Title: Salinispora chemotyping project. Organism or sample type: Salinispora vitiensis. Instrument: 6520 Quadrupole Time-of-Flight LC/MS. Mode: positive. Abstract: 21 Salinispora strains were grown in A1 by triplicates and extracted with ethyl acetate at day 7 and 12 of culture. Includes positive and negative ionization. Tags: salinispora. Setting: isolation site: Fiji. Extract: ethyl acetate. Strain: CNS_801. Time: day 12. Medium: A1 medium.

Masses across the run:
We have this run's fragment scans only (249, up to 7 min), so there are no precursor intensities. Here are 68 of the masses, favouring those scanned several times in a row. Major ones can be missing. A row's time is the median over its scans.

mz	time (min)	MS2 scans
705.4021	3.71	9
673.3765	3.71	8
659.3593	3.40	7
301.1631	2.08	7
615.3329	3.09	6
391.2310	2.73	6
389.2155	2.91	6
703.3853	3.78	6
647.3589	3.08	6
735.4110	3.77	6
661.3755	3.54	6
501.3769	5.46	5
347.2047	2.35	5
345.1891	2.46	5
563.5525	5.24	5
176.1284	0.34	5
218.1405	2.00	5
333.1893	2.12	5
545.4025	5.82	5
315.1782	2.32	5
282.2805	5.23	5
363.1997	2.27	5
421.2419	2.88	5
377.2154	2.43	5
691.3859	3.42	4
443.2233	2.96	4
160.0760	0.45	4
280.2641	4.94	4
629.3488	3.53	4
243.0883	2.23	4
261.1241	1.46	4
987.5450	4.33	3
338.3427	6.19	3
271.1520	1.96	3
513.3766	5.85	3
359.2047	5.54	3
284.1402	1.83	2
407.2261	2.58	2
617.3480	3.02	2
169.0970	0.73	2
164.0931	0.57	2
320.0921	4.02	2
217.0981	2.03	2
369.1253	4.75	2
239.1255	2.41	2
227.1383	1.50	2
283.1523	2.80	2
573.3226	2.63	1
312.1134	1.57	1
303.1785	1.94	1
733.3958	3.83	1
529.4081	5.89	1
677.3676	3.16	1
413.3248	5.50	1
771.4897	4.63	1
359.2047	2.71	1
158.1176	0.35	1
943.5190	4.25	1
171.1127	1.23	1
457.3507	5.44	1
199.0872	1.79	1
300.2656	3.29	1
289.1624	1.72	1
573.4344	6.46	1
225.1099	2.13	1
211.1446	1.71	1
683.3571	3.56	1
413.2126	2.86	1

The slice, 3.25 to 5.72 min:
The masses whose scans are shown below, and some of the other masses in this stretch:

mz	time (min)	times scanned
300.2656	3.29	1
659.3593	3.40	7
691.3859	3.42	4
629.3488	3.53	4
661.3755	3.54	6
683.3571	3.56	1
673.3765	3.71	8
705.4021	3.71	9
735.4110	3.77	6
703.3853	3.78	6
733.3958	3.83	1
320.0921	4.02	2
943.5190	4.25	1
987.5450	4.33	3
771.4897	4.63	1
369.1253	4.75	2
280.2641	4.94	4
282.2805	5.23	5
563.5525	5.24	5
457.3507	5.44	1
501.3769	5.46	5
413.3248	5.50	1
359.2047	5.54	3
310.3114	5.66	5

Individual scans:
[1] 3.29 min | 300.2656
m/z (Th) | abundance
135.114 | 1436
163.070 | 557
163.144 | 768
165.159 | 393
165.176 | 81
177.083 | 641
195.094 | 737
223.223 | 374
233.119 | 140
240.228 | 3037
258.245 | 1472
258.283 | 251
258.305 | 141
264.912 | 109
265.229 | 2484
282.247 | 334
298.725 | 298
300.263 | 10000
Ion formula probably C16H34N3O2+.

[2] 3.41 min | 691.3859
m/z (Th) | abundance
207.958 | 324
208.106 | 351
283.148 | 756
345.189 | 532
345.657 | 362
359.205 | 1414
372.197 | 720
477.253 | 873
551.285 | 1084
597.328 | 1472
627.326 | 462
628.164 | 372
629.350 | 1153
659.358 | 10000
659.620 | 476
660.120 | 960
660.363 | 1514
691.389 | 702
Ion formula probably C42H51N4O5+. (p = 0.89).
Chance of each structure for C42H50N4O5 [M+H]+: CCC12CC3CC4(CN5CCC67C(=C(C(=O)OC)CC8(CCOC48)C56)Nc4ccccc47)CN4c5ccccc5C5(CCN(CC(O)C1O)C25)C34: 14% | CCc1c(CC)c2cc3nc(cc4[nH]c(cc5nc(cc1[nH]2)C(=O)C5(CC)CC)c(CC)c4CC)C1(CC)C3=CCC(C(=O)OC)=C1C(=O)OC: 7% | CCc1c(CC)c2cc3nc(cc4[nH]c(cc5nc(cc1[nH]2)C(=O)C5(CC)CC)c(CC)c4CC)C1=CCC(C(=O)OC)=C(C(=O)OC)C13CC: 6% | something else: 73%
Peaks: m/z 691.389 precursor | m/z 659.358 C41H47N4O4+ (loss of CH4O) | m/z 629.350 C40H45N4O3+ (loss of C2H6O2) | m/z 597.328 C37H45N2O5+ (loss of C5H6N2) | m/z 551.285 C39H37NO2+• | m/z 477.253 C32H33N2O2+ | m/z 372.197 C25H26NO2+ | m/z 359.205 C19H27N4O3+ | m/z 345.189 C18H25N4O3+ | m/z 283.148 C22H19+

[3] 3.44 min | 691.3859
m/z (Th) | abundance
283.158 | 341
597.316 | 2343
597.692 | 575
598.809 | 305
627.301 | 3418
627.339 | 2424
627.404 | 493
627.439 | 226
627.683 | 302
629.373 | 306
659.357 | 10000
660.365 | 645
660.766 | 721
Ion formula probably C42H51N4O5+. (p = 0.81).
Chance of each structure for C42H50N4O5 [M+H]+: CCC12CC3CC4(CN5CCC67C(=C(C(=O)OC)CC8(CCOC48)C56)Nc4ccccc47)CN4c5ccccc5C5(CCN(CC(O)C1O)C25)C34: 16% | CCc1c(CC)c2cc3nc(cc4[nH]c(cc5nc(cc1[nH]2)C(=O)C5(CC)CC)c(CC)c4CC)C1(CC)C3=CCC(C(=O)OC)=C1C(=O)OC: 9% | CCc1c(CC)c2cc3nc(cc4[nH]c(cc5nc(cc1[nH]2)C(=O)C5(CC)CC)c(CC)c4CC)C1=CCC(C(=O)OC)=C(C(=O)OC)C13CC: 6% | something else: 69%
Peaks: m/z 659.357 C41H47N4O4+ (loss of CH4O) | m/z 597.316 C36H43N3O5+•

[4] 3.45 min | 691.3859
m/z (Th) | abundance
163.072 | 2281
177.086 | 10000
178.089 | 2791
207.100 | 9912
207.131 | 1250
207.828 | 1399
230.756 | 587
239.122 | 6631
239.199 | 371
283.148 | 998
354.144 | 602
Ion formula probably C42H51N4O5+. This scan alone may not settle the call. (p = 0.86).
Chance of each structure for C42H50N4O5 [M+H]+: CCC12CC3CC4(CN5CCC67C(=C(C(=O)OC)CC8(CCOC48)C56)Nc4ccccc47)CN4c5ccccc5C5(CCN(CC(O)C1O)C25)C34: 4% | CCc1c(CC)c2cc3nc(cc4[nH]c(cc5nc(cc1[nH]2)C(=O)C5(CC)CC)c(CC)c4CC)C1=CCC(C(=O)OC)=C(C(=O)OC)C13CC: 3% | CCc1c(CC)c2cc3nc(cc4[nH]c(cc5nc(cc1[nH]2)C(=O)C5(CC)CC)c(CC)c4CC)C1(CC)C3=CCC(C(=O)OC)=C1C(=O)OC: 3% | something else: 90%
Peaks: m/z 354.144 C19H20N3O4+ | m/z 283.148 C22H19+ | m/z 207.100 C12H15O3+ | m/z 177.086 C6H13N2O4+ | m/z 163.072 C5H11N2O4+

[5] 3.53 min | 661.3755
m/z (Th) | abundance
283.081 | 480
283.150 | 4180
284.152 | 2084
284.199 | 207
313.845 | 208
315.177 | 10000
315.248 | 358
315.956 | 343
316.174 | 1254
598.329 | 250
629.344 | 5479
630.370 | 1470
Ion formula probably C40H53O8+. This scan alone may not settle the call. (p = 0.76).
Peaks: m/z 629.344 C39H49O7+ (loss of CH4O) | m/z 315.177 C16H27O6+ | m/z 283.081 C13H15O7+

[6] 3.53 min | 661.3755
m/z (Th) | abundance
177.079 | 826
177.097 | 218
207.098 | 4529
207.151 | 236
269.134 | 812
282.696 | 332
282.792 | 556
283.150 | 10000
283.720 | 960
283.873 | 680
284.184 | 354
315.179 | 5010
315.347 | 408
Ion formula probably C40H53O8+. This scan alone may not settle the call.

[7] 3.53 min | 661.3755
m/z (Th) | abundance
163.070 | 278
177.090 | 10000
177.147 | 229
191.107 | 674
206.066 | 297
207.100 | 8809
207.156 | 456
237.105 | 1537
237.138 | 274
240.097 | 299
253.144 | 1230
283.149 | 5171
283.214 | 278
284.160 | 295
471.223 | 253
Ion formula probably C40H53O8+. This scan alone may not settle the call. (p = 0.76).
Peaks: m/z 283.149 C22H19+ | m/z 253.144 C14H21O4+ | m/z 191.107 C12H15O2+ | m/z 177.090 C11H13O2+

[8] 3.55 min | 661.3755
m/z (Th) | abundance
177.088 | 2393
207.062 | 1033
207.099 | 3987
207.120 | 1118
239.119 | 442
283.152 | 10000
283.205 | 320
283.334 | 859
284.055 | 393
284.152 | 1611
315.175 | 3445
Ion formula probably C40H53O8+. This scan alone may not settle the call. (p = 0.76).
Peaks: m/z 315.175 C23H23O+ | m/z 283.334 C20H43+ | m/z 283.152 C15H23O5+

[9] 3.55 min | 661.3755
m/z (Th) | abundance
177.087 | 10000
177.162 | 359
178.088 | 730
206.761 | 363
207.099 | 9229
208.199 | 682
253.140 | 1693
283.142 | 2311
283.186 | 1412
Ion formula probably C40H53O8+. This scan alone may not settle the call. Some main peaks are unassigned, so the spectrum may be mixed.

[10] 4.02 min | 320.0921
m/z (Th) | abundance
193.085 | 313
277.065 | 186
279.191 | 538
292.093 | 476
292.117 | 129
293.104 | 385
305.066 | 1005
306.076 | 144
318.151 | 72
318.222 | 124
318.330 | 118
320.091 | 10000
The ion is C19H14NO4+. This scan alone may not settle the call.

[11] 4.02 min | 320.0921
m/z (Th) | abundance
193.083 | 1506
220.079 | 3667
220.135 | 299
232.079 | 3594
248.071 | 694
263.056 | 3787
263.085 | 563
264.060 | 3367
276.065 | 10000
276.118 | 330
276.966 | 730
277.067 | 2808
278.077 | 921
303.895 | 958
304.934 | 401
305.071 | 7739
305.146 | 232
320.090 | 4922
The ion is C19H14NO4+. This scan alone may not settle the call. Some main peaks are unassigned, so the spectrum may be mixed.

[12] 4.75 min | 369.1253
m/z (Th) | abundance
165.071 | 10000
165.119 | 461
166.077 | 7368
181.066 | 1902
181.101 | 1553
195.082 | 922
Likely Tri-o-tolyl phosphate, Cc1ccccc1OP(=O)(Oc1ccccc1C)Oc1ccccc1C (C21H21O4P, [M+H]+). (p = 0.79).
Chance of each structure for C21H21O4P [M+H]+: Tri-o-tolyl phosphate, Cc1ccccc1OP(=O)(Oc1ccccc1C)Oc1ccccc1C: 79% | Tris(4-methylphenyl) phosphate, Cc1ccc(OP(=O)(Oc2ccc(C)cc2)Oc2ccc(C)cc2)cc1: 9% | Tri-m-Tolyl Phosphate, Cc1cccc(OP(=O)(Oc2cccc(C)c2)Oc2cccc(C)c2)c1: 4% | something else: 8%
Peaks: m/z 181.101 C14H13+ | m/z 166.077 C13H10+• | m/z 165.071 C13H9+

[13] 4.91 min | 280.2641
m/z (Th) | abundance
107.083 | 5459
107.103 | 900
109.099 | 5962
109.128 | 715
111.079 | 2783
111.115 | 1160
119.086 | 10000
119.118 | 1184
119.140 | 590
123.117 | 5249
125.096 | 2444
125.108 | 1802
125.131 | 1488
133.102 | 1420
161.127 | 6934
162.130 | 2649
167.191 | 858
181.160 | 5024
The ion is C18H34NO+. Some main peaks are unassigned, so the spectrum may be mixed.

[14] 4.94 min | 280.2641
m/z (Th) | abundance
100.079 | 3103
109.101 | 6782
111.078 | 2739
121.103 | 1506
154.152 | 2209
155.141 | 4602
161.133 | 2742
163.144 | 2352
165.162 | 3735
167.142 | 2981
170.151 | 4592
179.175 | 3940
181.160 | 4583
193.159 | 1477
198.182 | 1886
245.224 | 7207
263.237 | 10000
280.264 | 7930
The ion is C18H34NO+.

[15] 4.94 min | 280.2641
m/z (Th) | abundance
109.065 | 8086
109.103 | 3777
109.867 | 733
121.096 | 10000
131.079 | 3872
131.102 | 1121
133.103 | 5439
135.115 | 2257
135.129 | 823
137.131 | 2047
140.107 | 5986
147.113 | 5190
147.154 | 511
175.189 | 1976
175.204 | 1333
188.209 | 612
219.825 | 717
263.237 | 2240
The ion is C18H34NO+. Some main peaks are unassigned, so the spectrum may be mixed.

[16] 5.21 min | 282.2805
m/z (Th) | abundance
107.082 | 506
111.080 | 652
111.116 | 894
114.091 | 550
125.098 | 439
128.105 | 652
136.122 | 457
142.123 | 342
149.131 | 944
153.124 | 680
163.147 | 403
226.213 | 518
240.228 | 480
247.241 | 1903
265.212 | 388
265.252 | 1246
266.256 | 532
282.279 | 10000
Likely the lipid FA 18:1 amide (C18H35NO, [M+H]+).

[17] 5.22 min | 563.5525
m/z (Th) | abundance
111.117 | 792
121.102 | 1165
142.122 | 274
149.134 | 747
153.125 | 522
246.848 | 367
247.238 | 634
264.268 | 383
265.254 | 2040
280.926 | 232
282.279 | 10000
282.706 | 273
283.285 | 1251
Comes out with scan 16, and the two masses fit one molecule, C18H35NO, as [M+H]+ there and [2M+H]+ here. The ion is then C36H71N2O2+.
Peaks: m/z 282.279 C18H36NO+ | m/z 265.254 C18H33O+ | m/z 247.238 C13H31N2O2+ | m/z 121.102 C9H13+ | m/z 111.117 C8H15+

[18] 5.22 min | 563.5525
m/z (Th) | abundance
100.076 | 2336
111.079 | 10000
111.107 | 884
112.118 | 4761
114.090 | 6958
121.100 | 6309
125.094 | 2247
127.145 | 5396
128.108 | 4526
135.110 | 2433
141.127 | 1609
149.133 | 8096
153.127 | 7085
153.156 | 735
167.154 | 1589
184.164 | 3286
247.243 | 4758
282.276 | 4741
Elutes with scan 16, and together they fit one molecule, C18H35NO, as [M+H]+ there and [2M+H]+ here. The ion is then C36H71N2O2+.
Peaks: m/z 282.276 C18H36NO+ | m/z 247.243 C18H31+ | m/z 167.154 C10H19N2+ | m/z 153.127 C10H17O+ | m/z 149.133 C11H17+ | m/z 141.127 C9H17O+ | m/z 128.108 C7H14NO+ | m/z 121.100 C9H13+ | m/z 100.076 C5H10NO+

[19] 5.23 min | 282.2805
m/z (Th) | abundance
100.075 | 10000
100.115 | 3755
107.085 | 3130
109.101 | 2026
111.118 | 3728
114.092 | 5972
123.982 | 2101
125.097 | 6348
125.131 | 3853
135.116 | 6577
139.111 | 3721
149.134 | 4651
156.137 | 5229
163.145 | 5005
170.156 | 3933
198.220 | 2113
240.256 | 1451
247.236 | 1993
Tentatively the lipid FA 18:1 amide (C18H35NO, [M+H]+).

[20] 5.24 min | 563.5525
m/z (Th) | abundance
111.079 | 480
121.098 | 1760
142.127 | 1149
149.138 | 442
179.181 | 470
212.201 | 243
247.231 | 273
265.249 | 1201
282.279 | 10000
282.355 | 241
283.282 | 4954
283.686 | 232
Elutes with scan 16, and the two masses fit one molecule, C18H35NO, as [M+H]+ there and [2M+H]+ here. The ion is then C36H71N2O2+.
Peaks: m/z 282.279 C18H36NO+ | m/z 111.079 C7H11O+

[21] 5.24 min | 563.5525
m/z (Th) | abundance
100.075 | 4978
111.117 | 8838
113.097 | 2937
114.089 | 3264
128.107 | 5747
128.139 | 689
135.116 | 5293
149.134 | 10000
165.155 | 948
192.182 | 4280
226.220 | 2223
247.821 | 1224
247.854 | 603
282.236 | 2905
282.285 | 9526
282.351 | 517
Appears at about the same time as scan 16, and together they fit one molecule, C18H35NO, as [M+H]+ there and [2M+H]+ here. That would make the ion C36H71N2O2+.

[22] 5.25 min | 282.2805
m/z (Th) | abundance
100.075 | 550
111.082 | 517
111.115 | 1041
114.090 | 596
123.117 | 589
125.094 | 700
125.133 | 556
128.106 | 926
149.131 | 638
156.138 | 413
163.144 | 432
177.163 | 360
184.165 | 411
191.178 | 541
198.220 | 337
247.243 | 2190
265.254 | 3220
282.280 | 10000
Tentatively the lipid FA 18:1 amide (C18H35NO, [M+H]+). (p = 0.57).
Peaks: m/z 282.280 precursor | m/z 265.254 C18H33O+ (loss of NH3) | m/z 247.243 C18H31+ (loss of H2O + NH3) | m/z 198.220 C13H28N+ (loss of C5H8O) | m/z 156.138 C9H18NO+ | m/z 149.131 C11H17+ | m/z 128.106 C7H14NO+ | m/z 125.133 C9H17+ | m/z 123.117 C9H15+ | m/z 100.075 C5H10NO+

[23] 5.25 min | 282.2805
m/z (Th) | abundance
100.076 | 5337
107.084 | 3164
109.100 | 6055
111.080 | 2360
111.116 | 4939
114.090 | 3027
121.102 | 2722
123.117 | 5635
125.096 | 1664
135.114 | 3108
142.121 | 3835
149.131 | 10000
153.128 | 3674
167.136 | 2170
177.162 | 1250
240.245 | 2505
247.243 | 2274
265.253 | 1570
Likely formula C18H35NO ([M+H]+, ion C18H36NO+). (p = 0.84).
Peaks: m/z 265.253 C18H33O+ (loss of NH3) | m/z 247.243 C18H31+ (loss of H2O + NH3) | m/z 153.128 C10H17O+ | m/z 149.131 C11H17+ | m/z 142.121 C8H16NO+ | m/z 125.096 C8H13O+ | m/z 123.117 C9H15+ | m/z 121.102 C9H13+ | m/z 114.090 C6H12NO+ | m/z 111.116 C8H15+ | m/z 111.080 C7H11O+ | m/z 109.100 C8H13+ | m/z 107.084 C8H11+ | m/z 100.076 C5H10NO+

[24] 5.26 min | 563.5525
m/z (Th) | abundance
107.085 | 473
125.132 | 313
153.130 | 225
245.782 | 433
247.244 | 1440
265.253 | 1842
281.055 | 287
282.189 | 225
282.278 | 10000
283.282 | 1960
Elutes with scan 16, and the two masses fit one molecule, C18H35NO, as [M+H]+ there and [2M+H]+ here. The ion is then C36H71N2O2+.
Peaks: m/z 282.278 C18H36NO+ | m/z 265.253 C18H33O+ | m/z 107.085 C8H11+

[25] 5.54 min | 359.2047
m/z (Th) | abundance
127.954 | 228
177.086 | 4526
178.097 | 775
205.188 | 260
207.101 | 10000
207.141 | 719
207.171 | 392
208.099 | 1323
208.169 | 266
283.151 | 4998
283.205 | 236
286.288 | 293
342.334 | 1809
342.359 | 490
The ion is C14H27N6O5+. (p = 0.97). Likely class: Organonitrogen compounds.
Peaks: m/z 283.151 C11H19N6O3+ (loss of C3H8O2) | m/z 178.097 C9H12N3O+ | m/z 177.086 C6H13N2O4+

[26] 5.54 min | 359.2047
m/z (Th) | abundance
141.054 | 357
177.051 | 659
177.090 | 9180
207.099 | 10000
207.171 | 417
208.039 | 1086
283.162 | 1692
The ion is C14H27N6O5+. This scan alone may not settle the call. (p = 0.95).
Peaks: m/z 283.162 C12H21N5O3+• | m/z 207.171 C9H23N2O3+ | m/z 207.099 C10H13N3O2+•

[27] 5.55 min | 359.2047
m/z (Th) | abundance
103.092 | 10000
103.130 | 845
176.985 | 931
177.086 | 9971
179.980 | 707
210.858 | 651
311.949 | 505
The ion is C14H27N6O5+. This scan alone may not settle the call. Some main peaks are unassigned, so the spectrum may be mixed.

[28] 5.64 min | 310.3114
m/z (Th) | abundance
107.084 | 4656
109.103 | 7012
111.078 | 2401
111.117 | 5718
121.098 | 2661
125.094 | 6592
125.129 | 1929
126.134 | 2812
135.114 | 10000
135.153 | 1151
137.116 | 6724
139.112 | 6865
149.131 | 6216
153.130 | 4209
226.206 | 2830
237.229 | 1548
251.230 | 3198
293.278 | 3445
Ion formula probably C20H40NO+. Some main peaks are unassigned, so the spectrum may be mixed.

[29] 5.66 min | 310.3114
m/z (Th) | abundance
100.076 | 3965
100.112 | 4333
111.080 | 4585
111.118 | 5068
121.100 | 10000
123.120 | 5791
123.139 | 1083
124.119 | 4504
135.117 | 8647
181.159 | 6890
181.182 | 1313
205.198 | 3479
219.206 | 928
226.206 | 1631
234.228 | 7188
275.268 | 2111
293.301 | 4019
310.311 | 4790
Tentatively the lipid FA 20:1 amide (C20H39NO, [M+H]+). (p = 0.51).
Peaks: m/z 310.311 precursor | m/z 181.159 C12H21O+ | m/z 135.117 C10H15+ | m/z 121.100 C9H13+ | m/z 111.118 C8H15+ | m/z 111.080 C7H11O+ | m/z 100.112 C6H14N+ | m/z 100.076 C5H10NO+

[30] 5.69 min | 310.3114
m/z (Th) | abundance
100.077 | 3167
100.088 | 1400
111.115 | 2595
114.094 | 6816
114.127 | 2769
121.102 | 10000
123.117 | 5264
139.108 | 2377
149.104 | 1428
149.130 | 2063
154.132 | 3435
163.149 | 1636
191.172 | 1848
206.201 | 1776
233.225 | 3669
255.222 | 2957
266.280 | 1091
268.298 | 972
Ion formula probably C20H40NO+. Some main peaks are unassigned, so the spectrum may be mixed.

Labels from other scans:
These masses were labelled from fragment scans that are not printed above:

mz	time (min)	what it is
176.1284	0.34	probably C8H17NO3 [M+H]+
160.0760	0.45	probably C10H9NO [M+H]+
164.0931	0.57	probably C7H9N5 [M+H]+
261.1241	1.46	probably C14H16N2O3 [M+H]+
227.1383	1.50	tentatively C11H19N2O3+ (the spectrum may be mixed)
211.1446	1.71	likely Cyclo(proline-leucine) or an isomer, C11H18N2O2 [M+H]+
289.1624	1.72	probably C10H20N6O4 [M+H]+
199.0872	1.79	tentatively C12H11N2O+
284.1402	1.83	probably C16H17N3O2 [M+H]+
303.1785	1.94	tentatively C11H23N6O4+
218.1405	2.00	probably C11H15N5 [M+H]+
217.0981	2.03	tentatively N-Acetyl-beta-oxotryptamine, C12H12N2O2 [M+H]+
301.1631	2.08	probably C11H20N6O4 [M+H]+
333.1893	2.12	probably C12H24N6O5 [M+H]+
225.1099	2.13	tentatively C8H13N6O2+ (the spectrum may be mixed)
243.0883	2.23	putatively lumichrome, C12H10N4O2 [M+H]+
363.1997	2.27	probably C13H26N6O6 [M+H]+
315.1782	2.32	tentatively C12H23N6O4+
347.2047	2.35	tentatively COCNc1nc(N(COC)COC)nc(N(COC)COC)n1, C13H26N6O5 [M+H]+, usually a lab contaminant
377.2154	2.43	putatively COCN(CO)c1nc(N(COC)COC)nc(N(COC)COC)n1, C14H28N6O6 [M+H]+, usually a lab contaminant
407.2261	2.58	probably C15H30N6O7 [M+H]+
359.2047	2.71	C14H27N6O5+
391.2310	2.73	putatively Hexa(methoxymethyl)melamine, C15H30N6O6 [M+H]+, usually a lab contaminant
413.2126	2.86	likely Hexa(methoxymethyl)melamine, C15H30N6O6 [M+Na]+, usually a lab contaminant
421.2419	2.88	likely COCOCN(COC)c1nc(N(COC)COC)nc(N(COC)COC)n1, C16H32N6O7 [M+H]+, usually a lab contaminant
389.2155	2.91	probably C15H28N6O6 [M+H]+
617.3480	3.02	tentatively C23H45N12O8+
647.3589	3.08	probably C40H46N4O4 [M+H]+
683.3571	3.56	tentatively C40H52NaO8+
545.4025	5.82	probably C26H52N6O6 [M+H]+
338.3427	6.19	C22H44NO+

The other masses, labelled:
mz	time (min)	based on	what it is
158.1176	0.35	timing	probably [M+H-H2O]+ of the molecule that gives 176.1284 (C8H17NO3)
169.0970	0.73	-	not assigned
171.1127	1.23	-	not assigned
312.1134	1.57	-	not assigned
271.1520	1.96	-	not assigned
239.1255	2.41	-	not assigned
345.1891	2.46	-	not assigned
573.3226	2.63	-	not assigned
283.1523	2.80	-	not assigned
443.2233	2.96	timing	probably [M+Na]+ of the molecule that gives 421.2419 (likely COCOCN(COC)c1nc(N(COC)COC)nc(N(COC)COC)n1), usually a lab contaminant
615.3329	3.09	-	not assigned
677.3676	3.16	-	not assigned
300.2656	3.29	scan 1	tentatively C16H34N3O2+
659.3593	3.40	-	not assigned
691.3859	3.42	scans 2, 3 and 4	tentatively C42H51N4O5+
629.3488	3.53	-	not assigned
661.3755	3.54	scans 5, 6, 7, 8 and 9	tentatively C40H53O8+
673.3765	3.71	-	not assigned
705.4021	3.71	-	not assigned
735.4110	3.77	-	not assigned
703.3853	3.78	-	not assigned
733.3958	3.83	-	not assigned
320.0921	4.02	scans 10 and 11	probably C19H14NO4+
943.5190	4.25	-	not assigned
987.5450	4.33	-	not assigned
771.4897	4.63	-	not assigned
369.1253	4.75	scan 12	likely Tri-o-tolyl phosphate, C21H21O4P [M+H]+, usually a lab contaminant
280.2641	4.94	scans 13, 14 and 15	probably C18H34NO+ (the spectrum may be mixed)
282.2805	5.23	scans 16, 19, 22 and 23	likely FA 18:1 amide, C18H35NO [M+H]+, usually a lab contaminant
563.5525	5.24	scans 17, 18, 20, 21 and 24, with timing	probably [2M+H]+ of the molecule that gives 282.2805 (likely FA 18:1 amide), usually a lab contaminant
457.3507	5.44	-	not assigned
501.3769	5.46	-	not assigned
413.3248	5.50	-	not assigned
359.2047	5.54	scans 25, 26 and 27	C14H27N6O5+
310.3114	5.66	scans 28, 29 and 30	tentatively FA 20:1 amide, C20H39NO [M+H]+
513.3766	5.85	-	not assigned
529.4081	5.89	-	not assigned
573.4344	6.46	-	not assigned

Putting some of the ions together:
- At 0.34 min, 2 masses probably come from one molecule, C8H17NO3: 176.1284 [M+H]+ and 158.1176 [M+H-H2O]+.
- At 2.88 min, 2 masses probably come from one molecule, likely COCOCN(COC)c1nc(N(COC)COC)nc(N(COC)COC)n1 (C16H32N6O7), usually a lab contaminant: 421.2419 [M+H]+ and 443.2233 [M+Na]+.
- At 5.23 min, 2 masses probably come from one molecule, likely FA 18:1 amide (C18H35NO), usually a lab contaminant: 282.2805 [M+H]+ and 563.5525 [2M+H]+.